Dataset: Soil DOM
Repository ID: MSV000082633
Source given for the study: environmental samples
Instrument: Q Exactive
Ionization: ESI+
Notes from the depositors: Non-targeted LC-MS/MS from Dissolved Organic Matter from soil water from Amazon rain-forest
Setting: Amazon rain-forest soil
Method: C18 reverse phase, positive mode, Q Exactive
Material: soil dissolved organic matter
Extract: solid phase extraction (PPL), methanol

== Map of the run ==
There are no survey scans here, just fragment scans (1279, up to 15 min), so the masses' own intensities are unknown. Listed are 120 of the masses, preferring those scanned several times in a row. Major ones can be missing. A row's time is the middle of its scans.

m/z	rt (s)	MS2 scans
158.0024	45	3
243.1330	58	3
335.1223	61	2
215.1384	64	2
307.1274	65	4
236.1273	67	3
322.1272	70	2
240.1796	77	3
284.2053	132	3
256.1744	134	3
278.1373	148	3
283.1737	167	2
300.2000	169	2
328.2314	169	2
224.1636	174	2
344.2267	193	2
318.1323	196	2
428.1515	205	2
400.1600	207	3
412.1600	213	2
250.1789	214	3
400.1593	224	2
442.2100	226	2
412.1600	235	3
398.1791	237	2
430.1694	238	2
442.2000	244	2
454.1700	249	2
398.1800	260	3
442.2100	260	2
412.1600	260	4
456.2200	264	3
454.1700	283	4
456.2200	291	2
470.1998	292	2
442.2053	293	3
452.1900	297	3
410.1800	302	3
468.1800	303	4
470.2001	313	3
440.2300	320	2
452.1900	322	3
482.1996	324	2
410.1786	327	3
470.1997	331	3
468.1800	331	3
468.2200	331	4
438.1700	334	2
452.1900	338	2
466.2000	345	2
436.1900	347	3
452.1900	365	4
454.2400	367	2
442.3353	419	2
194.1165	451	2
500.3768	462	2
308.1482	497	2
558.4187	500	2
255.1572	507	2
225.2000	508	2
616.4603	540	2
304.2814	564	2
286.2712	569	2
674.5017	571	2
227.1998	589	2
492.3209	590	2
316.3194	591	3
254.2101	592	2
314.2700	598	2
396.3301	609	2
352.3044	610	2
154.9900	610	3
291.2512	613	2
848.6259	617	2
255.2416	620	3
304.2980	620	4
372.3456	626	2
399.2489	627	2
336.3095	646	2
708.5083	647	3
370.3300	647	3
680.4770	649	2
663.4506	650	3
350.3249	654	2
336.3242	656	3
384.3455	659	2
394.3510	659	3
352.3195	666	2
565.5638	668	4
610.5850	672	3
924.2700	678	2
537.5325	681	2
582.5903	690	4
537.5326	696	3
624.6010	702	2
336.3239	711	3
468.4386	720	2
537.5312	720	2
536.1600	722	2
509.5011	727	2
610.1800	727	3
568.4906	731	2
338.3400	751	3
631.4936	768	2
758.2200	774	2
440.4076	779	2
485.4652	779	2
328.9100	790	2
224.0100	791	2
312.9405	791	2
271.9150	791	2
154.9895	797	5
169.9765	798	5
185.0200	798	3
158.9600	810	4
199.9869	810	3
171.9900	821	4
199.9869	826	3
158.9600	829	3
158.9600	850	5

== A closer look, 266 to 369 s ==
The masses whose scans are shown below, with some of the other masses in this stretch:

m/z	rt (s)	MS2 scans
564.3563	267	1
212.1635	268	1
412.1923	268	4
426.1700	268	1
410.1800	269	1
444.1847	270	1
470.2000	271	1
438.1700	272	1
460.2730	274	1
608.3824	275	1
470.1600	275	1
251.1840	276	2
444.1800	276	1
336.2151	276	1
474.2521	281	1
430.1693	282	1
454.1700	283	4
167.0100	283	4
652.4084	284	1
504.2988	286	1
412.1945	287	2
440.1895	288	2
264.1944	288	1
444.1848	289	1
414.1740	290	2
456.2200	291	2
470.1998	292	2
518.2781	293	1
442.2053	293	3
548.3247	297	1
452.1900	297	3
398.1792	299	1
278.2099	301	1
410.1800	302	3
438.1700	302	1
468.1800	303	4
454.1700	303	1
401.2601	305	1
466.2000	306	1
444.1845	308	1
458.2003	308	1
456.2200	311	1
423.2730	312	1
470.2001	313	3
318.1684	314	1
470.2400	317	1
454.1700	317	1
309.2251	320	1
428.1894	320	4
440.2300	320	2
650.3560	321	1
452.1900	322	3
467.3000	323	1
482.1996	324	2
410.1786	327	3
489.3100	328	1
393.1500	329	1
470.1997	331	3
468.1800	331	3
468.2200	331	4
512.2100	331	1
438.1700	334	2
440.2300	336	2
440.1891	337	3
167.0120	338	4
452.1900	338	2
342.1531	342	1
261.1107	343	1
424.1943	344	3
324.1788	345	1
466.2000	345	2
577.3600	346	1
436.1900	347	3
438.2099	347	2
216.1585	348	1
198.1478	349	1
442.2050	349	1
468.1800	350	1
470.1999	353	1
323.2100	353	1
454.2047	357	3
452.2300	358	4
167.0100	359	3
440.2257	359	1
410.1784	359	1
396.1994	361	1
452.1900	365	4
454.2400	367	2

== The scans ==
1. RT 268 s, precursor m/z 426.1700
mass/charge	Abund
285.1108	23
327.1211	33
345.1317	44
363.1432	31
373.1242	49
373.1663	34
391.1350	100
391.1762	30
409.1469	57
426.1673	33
No annotation.

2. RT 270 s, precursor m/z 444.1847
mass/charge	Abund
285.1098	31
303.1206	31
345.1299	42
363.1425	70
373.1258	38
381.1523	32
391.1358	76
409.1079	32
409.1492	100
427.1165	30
C20H30NO10+; most likely C20H26O10 as [M+NH4]+. No structure assigned. This scan alone may not settle the call.
Peak formulas, by exact mass:
- 303.1206 C17H19O5+
- 363.1425 C19H23O7+
- 373.1258 C20H21O7+
- 381.1523 C19H25O8+
- 391.1358 C20H23O8+

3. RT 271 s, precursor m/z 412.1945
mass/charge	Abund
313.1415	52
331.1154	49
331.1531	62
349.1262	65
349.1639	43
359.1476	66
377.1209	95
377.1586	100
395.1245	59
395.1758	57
C20H30NO8+; most likely C20H26O8 as [M+NH4]+. No structure assigned.
Peak formulas, by exact mass:
- 313.1415 C19H21O4+
- 331.1154 C18H19O6+
- 331.1531 C19H23O5+
- 349.1262 C18H21O7+
- 349.1639 C19H25O6+
- 359.1476 C20H23O6+
- 377.1586 C20H25O7+

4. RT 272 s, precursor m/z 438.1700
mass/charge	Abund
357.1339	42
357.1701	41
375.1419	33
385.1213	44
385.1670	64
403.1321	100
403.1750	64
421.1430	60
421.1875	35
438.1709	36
Tentative composition C19H29NNaO9+. This ion alone may not settle the call.

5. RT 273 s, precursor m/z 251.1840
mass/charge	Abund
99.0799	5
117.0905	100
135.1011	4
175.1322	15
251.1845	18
C12H27O5+; most likely C12H26O5 as [M+H]+. No structure assigned.
Ranked candidates for C12H26O5 [M+H]+:
- CC(O)COCC(C)OC(C)COCC(C)O, p=0.29
- Tetrapropylene glycol, CC(O)COC(C)COC(C)COC(C)CO, p=0.18
- CC(O)COC(C)COCC(C)OCC(C)O, p=0.17
- 1-[2-[2-(2-hydroxypropoxy)propoxy]propoxy]propan-2-ol, CC(O)COCC(C)OCC(C)OCC(C)O, p=0.09
- 3-[3-[3-(3-hydroxypropoxy)propoxy]propoxy]propan-1-ol, OCCCOCCCOCCCOCCCO, p=0.09
- something else, p=0.18
Peak formulas, by exact mass:
- 99.0799 C6H11O+
- 117.0905 C6H13O2+
- 135.1011 C6H15O3+
- 175.1322 C9H19O3+
- 251.1845 C12H27O5+ (precursor)

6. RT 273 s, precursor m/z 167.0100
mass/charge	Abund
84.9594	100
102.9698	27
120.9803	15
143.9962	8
Reads as calcium adduct ion (CaC3H8N2O2Na+).

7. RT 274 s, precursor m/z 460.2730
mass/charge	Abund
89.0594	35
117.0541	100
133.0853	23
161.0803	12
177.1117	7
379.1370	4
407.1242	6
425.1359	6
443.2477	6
C19H42NO11+; most likely C19H38O11 as [M+NH4]+. No structure assigned.
Ranked candidates for C19H38O11 [M+NH4]+:
- COC(=O)COCCOCCOCCOCCOCCOCCOCCOCCO, p=0.23
- O=C(O)CCOCCOCCOCCOCCOCCOCCOCCOCCO, p=0.07
- something else, p=0.70
Peak formulas, by exact mass:
- 89.0594 C4H9O2+
- 117.0541 C5H9O3+
- 133.0853 C6H13O3+
- 161.0803 C7H13O4+
- 177.1117 C8H17O4+
- 443.2477 C19H39O11+

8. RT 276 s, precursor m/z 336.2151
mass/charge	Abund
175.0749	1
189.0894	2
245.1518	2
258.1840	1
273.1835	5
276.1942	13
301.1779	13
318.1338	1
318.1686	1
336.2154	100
Ion formula C19H30NO4+; adduct and structure open.
Peak formulas, by exact mass:
- 175.0749 C11H11O2+
- 189.0894 C12H13O2+
- 245.1518 C16H21O2+
- 258.1840 C17H24NO+
- 273.1835 C18H25O2+
- 276.1942 C17H26NO2+
- 301.1779 C19H25O3+
- 336.2154 C19H30NO4+ (precursor)

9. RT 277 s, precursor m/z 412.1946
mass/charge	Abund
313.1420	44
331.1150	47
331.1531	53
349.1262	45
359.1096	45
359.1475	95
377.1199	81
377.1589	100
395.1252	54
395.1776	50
C20H30NO8+; most likely C20H26O8 as [M+NH4]+. No structure assigned.
Peak formulas, by exact mass:
- 313.1420 C19H21O4+
- 331.1531 C19H23O5+
- 349.1262 C18H21O7+
- 359.1475 C20H23O6+
- 377.1589 C20H25O7+

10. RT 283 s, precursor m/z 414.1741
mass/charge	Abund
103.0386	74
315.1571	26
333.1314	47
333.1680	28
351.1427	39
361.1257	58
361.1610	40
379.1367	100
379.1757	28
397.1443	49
C19H28NO9+; most likely C19H24O9 as [M+NH4]+. No structure assigned.
Peak formulas, by exact mass:
- 103.0386 C4H7O3+
- 333.1314 C18H21O6+
- 351.1427 C18H23O7+
- 361.1257 C19H21O7+
- 379.1367 C19H23O8+

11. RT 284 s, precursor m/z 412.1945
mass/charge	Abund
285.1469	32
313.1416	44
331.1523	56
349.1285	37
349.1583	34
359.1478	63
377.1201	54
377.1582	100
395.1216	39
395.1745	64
C20H30NO8+; most likely C20H26O8 as [M+NH4]+. No structure assigned.
Peak formulas, by exact mass:
- 285.1469 C18H21O3+
- 313.1416 C19H21O4+
- 331.1523 C19H23O5+
- 359.1478 C20H23O6+
- 377.1582 C20H25O7+

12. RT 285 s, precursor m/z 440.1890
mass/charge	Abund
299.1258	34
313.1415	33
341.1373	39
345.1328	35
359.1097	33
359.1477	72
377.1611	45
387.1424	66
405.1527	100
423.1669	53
C21H30NO9+; most likely C21H26O9 as [M+NH4]+. No structure assigned.
Peak formulas, by exact mass:
- 299.1258 C18H19O4+
- 313.1415 C19H21O4+
- 341.1373 C20H21O5+
- 345.1328 C19H21O6+
- 359.1097 C19H19O7+
- 359.1477 C20H23O6+
- 387.1424 C21H23O7+
- 405.1527 C21H25O8+

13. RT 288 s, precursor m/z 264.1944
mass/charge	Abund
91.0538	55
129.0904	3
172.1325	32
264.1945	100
C16H26NO2+; most likely C16H26NO2 as [M]+. No structure assigned.
Ranked candidates:
- COC(=O)CCCCC[N+](C)(C)Cc1ccccc1 as [M]+ (in silico), p=0.21
- methyl 6-[benzyl(ethyl)amino]hexanoate, CCN(CCCCCC(=O)OC)Cc1ccccc1 as [M+H]+, p=0.09
- something else, p=0.70
Peak formulas, by exact mass:
- 91.0538 C7H7+
- 129.0904 C7H13O2+
- 172.1325 C9H18NO2+
- 264.1945 C16H26NO2+ (precursor)

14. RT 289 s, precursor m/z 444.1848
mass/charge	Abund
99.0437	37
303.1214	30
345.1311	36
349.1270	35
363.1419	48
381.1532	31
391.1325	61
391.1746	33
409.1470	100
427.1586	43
C20H30NO10+; most likely C20H26O10 as [M+NH4]+. No structure assigned.
Peak formulas, by exact mass:
- 99.0437 C5H7O2+
- 303.1214 C17H19O5+
- 345.1311 C19H21O6+
- 349.1270 C18H21O7+
- 363.1419 C19H23O7+
- 381.1532 C19H25O8+
- 409.1470 C20H25O9+
- 427.1586 C20H27O10+

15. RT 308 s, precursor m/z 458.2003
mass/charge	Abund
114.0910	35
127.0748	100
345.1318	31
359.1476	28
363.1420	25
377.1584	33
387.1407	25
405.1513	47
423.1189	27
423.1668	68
Ion formula C21H32NO10+; adduct and structure open.
Peak formulas, by exact mass:
- 127.0748 C7H11O2+
- 345.1318 C19H21O6+
- 359.1476 C20H23O6+
- 363.1420 C19H23O7+
- 377.1584 C20H25O7+
- 405.1513 C21H25O8+

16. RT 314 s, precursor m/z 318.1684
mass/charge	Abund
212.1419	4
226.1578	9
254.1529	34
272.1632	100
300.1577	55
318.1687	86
Ion formula C18H24NO4+; adduct and structure open.
Peak formulas, by exact mass:
- 212.1419 C15H18N+
- 226.1578 C16H20N+
- 254.1529 C17H20NO+
- 272.1632 C17H22NO2+
- 300.1577 C18H22NO3+
- 318.1687 C18H24NO4+ (precursor)

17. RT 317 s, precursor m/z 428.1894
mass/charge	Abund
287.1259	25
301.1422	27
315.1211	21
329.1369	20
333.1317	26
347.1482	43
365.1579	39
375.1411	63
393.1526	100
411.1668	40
C20H30NO9+; most likely C20H26O9 as [M+NH4]+. No structure assigned.
Peak formulas, by exact mass:
- 287.1259 C17H19O4+
- 301.1422 C18H21O4+
- 315.1211 C18H19O5+
- 329.1369 C19H21O5+
- 333.1317 C18H21O6+
- 347.1482 C19H23O6+
- 365.1579 C19H25O7+
- 375.1411 C20H23O7+
- 393.1526 C20H25O8+

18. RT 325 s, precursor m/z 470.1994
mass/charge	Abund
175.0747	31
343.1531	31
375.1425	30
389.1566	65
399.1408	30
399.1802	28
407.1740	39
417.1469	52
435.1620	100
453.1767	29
C22H32NO10+; most likely C22H28O10 as [M+NH4]+. No structure assigned.
Peak formulas, by exact mass:
- 175.0747 C11H11O2+
- 343.1531 C20H23O5+
- 375.1425 C20H23O7+
- 389.1566 C21H25O7+
- 399.1408 C22H23O7+
- 435.1620 C22H27O9+

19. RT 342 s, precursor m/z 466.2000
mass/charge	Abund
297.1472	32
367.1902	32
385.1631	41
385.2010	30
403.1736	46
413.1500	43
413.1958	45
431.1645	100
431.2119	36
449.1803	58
Reads as calcium adduct ion (CaC18H38N2O7S+).

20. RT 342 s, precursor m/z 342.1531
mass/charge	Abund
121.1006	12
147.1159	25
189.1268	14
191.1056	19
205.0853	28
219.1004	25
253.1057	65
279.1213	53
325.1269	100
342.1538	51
C16H24NO7+; most likely C16H20O7 as [M+NH4]+. No structure assigned.
Peak formulas, by exact mass:
- 121.1006 C9H13+
- 147.1159 C11H15+
- 189.1268 C13H17O+
- 191.1056 C12H15O2+
- 205.0853 C12H13O3+
- 219.1004 C13H15O3+
- 253.1057 C13H17O5+
- 279.1213 C15H19O5+
- 325.1269 C16H21O7+
- 342.1538 C16H24NO7+ (precursor)

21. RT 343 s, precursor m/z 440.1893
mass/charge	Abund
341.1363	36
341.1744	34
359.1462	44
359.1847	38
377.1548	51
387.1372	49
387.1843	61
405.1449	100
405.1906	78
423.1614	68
C21H30NO9+; most likely C21H26O9 as [M+NH4]+. No structure assigned.

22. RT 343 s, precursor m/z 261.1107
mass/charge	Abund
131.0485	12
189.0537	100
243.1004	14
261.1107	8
Ion formula C15H17O4+; adduct and structure open.
Peak formulas, by exact mass:
- 131.0485 C9H7O+
- 189.0537 C11H9O3+
- 243.1004 C15H15O3+
- 261.1107 C15H17O4+ (precursor)

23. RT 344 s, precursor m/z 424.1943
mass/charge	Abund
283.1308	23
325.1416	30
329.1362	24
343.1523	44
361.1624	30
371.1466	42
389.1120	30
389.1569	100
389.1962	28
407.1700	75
C21H30NO8+; most likely C21H26O8 as [M+NH4]+. No structure assigned.
Peak formulas, by exact mass:
- 283.1308 C18H19O3+
- 325.1416 C20H21O4+
- 329.1362 C19H21O5+
- 343.1523 C20H23O5+
- 361.1624 C20H25O6+
- 371.1466 C21H23O6+
- 389.1569 C21H25O7+

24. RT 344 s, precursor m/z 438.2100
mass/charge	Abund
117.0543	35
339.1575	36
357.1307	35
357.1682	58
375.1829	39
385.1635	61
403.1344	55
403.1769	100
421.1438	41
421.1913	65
C22H32NO8+; most likely C22H28O8 as [M+NH4]+. No structure assigned.
Peak formulas, by exact mass:
- 117.0543 C5H9O3+
- 339.1575 C21H23O4+
- 357.1307 C20H21O6+
- 357.1682 C21H25O5+
- 385.1635 C22H25O6+

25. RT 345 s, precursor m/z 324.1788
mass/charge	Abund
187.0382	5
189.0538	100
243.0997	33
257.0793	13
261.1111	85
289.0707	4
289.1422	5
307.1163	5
C17H26NO5+; most likely C17H22O5 as [M+NH4]+. No structure assigned. Class: Coumarins and derivatives.
Ranked candidates for C17H22O5 [M+NH4]+:
- CCOC(C)(C)C(O)Cc1c(OC)ccc2ccc(=O)oc12, p=0.39
- 8-(2-ethoxy-3-hydroxy-3-methylbutyl)-7-methoxychromen-2-one, CCOC(Cc1c(OC)ccc2ccc(=O)oc12)C(C)(C)O, p=0.04
- something else, p=0.57
Peak formulas, by exact mass:
- 243.0997 C15H15O3+
- 261.1111 C15H17O4+
- 289.1422 C17H21O4+

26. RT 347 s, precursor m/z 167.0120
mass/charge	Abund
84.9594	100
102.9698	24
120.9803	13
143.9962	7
Likely inorganic or metal-containing ion.

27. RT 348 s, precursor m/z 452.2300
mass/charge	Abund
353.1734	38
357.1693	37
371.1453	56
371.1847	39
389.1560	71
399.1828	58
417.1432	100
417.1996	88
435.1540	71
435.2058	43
Not annotated.

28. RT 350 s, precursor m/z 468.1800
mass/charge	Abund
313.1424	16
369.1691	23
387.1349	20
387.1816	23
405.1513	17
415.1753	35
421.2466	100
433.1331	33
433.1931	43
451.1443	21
Unassigned.

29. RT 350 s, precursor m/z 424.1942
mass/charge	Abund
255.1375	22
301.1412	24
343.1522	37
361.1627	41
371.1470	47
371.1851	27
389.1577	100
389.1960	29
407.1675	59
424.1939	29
C21H30NO8+; most likely C21H26O8 as [M+NH4]+. No structure assigned.
Peak formulas, by exact mass:
- 255.1375 C17H19O2+
- 301.1412 C18H21O4+
- 343.1522 C20H23O5+
- 361.1627 C20H25O6+
- 371.1470 C21H23O6+
- 389.1577 C21H25O7+
- 407.1675 C21H27O8+
- 424.1939 C21H30NO8+ (precursor)

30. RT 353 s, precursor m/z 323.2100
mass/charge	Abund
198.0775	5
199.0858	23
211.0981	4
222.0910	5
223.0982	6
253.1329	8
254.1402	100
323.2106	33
Best formula C21H26N2O as [M+H]+; not identified further.
Peak formulas, by exact mass:
- 199.0858 C12H11N2O+
- 222.0910 C15H12NO+
- 253.1329 C16H17N2O+
- 254.1402 C16H18N2O+•
- 323.2106 C21H27N2O+ (precursor)

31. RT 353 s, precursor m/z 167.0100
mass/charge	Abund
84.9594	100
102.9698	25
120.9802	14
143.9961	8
Reads as calcium adduct ion (CaC3H8N2O2Na+).

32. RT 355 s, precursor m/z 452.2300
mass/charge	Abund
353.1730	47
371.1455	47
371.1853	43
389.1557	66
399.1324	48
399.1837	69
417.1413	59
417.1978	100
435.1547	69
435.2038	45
Neutral losses: NH3 to 435.2038.

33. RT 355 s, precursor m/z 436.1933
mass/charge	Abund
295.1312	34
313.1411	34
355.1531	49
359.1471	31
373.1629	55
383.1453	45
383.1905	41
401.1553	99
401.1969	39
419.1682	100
Likely metal adduct ion.

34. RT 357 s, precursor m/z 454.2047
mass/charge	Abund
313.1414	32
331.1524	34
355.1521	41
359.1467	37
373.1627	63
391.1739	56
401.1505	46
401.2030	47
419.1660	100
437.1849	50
Ion formula C22H32NO9+; adduct and structure open.
Peak formulas, by exact mass:
- 313.1414 C19H21O4+
- 331.1524 C19H23O5+
- 355.1521 C21H23O5+
- 359.1467 C20H23O6+
- 373.1627 C21H25O6+
- 391.1739 C21H27O7+
- 401.2030 C19H31NO8+•

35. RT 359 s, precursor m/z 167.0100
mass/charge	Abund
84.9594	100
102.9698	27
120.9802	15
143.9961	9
Reads as calcium adduct ion (CaC3H8N2O2Na+).

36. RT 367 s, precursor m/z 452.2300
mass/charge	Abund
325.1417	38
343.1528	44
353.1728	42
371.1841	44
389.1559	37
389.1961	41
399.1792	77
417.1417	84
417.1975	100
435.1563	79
Unassigned.

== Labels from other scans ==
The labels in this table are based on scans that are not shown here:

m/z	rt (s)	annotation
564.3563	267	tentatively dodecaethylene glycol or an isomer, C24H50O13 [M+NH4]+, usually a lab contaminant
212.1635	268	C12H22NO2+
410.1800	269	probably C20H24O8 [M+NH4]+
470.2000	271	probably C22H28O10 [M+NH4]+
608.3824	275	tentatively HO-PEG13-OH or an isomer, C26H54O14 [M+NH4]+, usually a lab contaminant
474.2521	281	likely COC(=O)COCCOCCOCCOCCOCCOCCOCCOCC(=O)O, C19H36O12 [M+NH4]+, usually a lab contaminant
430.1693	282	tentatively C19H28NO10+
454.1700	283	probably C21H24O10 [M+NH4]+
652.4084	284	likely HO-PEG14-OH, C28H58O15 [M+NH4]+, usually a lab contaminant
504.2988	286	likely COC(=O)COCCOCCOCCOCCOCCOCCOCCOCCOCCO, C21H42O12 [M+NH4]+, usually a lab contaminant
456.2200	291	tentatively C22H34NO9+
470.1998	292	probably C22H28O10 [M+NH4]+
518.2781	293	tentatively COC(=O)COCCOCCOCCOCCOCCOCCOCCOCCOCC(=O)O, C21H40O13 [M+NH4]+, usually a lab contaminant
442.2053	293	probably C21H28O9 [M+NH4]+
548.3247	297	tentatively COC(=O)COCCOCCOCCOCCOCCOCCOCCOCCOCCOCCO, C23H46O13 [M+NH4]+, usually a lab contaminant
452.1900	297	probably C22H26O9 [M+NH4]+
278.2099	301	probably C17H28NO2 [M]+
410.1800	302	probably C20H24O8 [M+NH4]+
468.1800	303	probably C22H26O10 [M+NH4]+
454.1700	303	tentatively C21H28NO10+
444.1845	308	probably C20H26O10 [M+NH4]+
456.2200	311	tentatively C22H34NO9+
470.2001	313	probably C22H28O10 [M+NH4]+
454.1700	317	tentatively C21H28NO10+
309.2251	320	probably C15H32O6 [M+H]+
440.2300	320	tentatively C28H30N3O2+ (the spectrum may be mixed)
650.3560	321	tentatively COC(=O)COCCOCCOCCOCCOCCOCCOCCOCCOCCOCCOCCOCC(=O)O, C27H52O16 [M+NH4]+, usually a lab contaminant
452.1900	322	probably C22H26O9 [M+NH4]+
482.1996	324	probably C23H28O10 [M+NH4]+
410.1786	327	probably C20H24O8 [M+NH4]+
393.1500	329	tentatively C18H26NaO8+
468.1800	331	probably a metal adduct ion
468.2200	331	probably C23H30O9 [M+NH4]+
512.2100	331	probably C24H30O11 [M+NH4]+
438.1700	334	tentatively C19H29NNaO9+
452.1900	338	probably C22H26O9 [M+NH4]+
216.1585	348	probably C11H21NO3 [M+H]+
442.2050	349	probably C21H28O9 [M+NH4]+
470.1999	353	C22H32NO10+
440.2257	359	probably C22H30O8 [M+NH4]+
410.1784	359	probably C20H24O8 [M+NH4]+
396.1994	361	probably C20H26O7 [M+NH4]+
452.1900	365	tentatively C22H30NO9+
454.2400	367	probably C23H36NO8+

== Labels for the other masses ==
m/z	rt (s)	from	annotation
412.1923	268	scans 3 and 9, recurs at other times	probably C20H26O8 [M+NH4]+ (perhaps background, or a peak's tail)
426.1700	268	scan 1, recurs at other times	unknown (perhaps background, or a peak's tail)
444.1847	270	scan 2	probably C20H26O10 [M+NH4]+
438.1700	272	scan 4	tentatively C19H29NNaO9+
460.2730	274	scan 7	probably C19H38O11 [M+NH4]+, in a PEG-type series, so probably a contaminant
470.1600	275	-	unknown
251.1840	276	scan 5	probably C12H26O5 [M+H]+
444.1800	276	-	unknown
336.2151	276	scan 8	C19H30NO4+
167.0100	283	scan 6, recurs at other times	probably a calcium adduct ion (perhaps background, or a peak's tail)
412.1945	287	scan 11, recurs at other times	probably C20H26O8 [M+NH4]+ (perhaps background, or a peak's tail)
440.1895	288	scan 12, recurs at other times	probably C21H26O9 [M+NH4]+ (perhaps background, or a peak's tail)
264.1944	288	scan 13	probably C16H26NO2 [M]+
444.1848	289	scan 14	probably C20H26O10 [M+NH4]+
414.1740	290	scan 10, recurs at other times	probably C19H24O9 [M+NH4]+ (perhaps background, or a peak's tail)
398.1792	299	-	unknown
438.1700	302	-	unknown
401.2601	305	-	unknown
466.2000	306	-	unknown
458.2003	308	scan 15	C21H32NO10+
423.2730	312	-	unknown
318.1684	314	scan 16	C18H24NO4+
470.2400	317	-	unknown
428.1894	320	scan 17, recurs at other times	probably C20H26O9 [M+NH4]+ (perhaps background, or a peak's tail)
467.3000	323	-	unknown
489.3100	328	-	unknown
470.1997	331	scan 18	probably C22H28O10 [M+NH4]+
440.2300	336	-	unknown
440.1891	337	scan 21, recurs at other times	probably C21H26O9 [M+NH4]+ (perhaps background, or a peak's tail)
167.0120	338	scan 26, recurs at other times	probably an inorganic or metal-containing ion (perhaps background, or a peak's tail)
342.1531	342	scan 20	probably C16H20O7 [M+NH4]+
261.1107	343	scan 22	C15H17O4+
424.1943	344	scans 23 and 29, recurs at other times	probably C21H26O8 [M+NH4]+ (perhaps background, or a peak's tail)
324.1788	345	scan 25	probably C17H22O5 [M+NH4]+
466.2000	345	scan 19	probably a calcium adduct ion
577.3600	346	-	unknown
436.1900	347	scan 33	probably a metal adduct ion
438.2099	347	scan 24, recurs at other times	probably C22H28O8 [M+NH4]+ (perhaps background, or a peak's tail)
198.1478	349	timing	probably [M+H-H2O]+ of the molecule that gives 216.1585 (C11H21NO3)
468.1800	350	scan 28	unknown
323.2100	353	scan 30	probably C21H26N2O [M+H]+
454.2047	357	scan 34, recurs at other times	C22H32NO9+ (perhaps background, or a peak's tail)
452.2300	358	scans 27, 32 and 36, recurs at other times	unknown (perhaps background, or a peak's tail)
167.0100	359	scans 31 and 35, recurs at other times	probably a calcium adduct ion (perhaps background, or a peak's tail)

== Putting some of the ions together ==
- At 348 s, 2 masses probably come from one molecule, C11H21NO3: 216.1585 [M+H]+ and 198.1478 [M+H-H2O]+.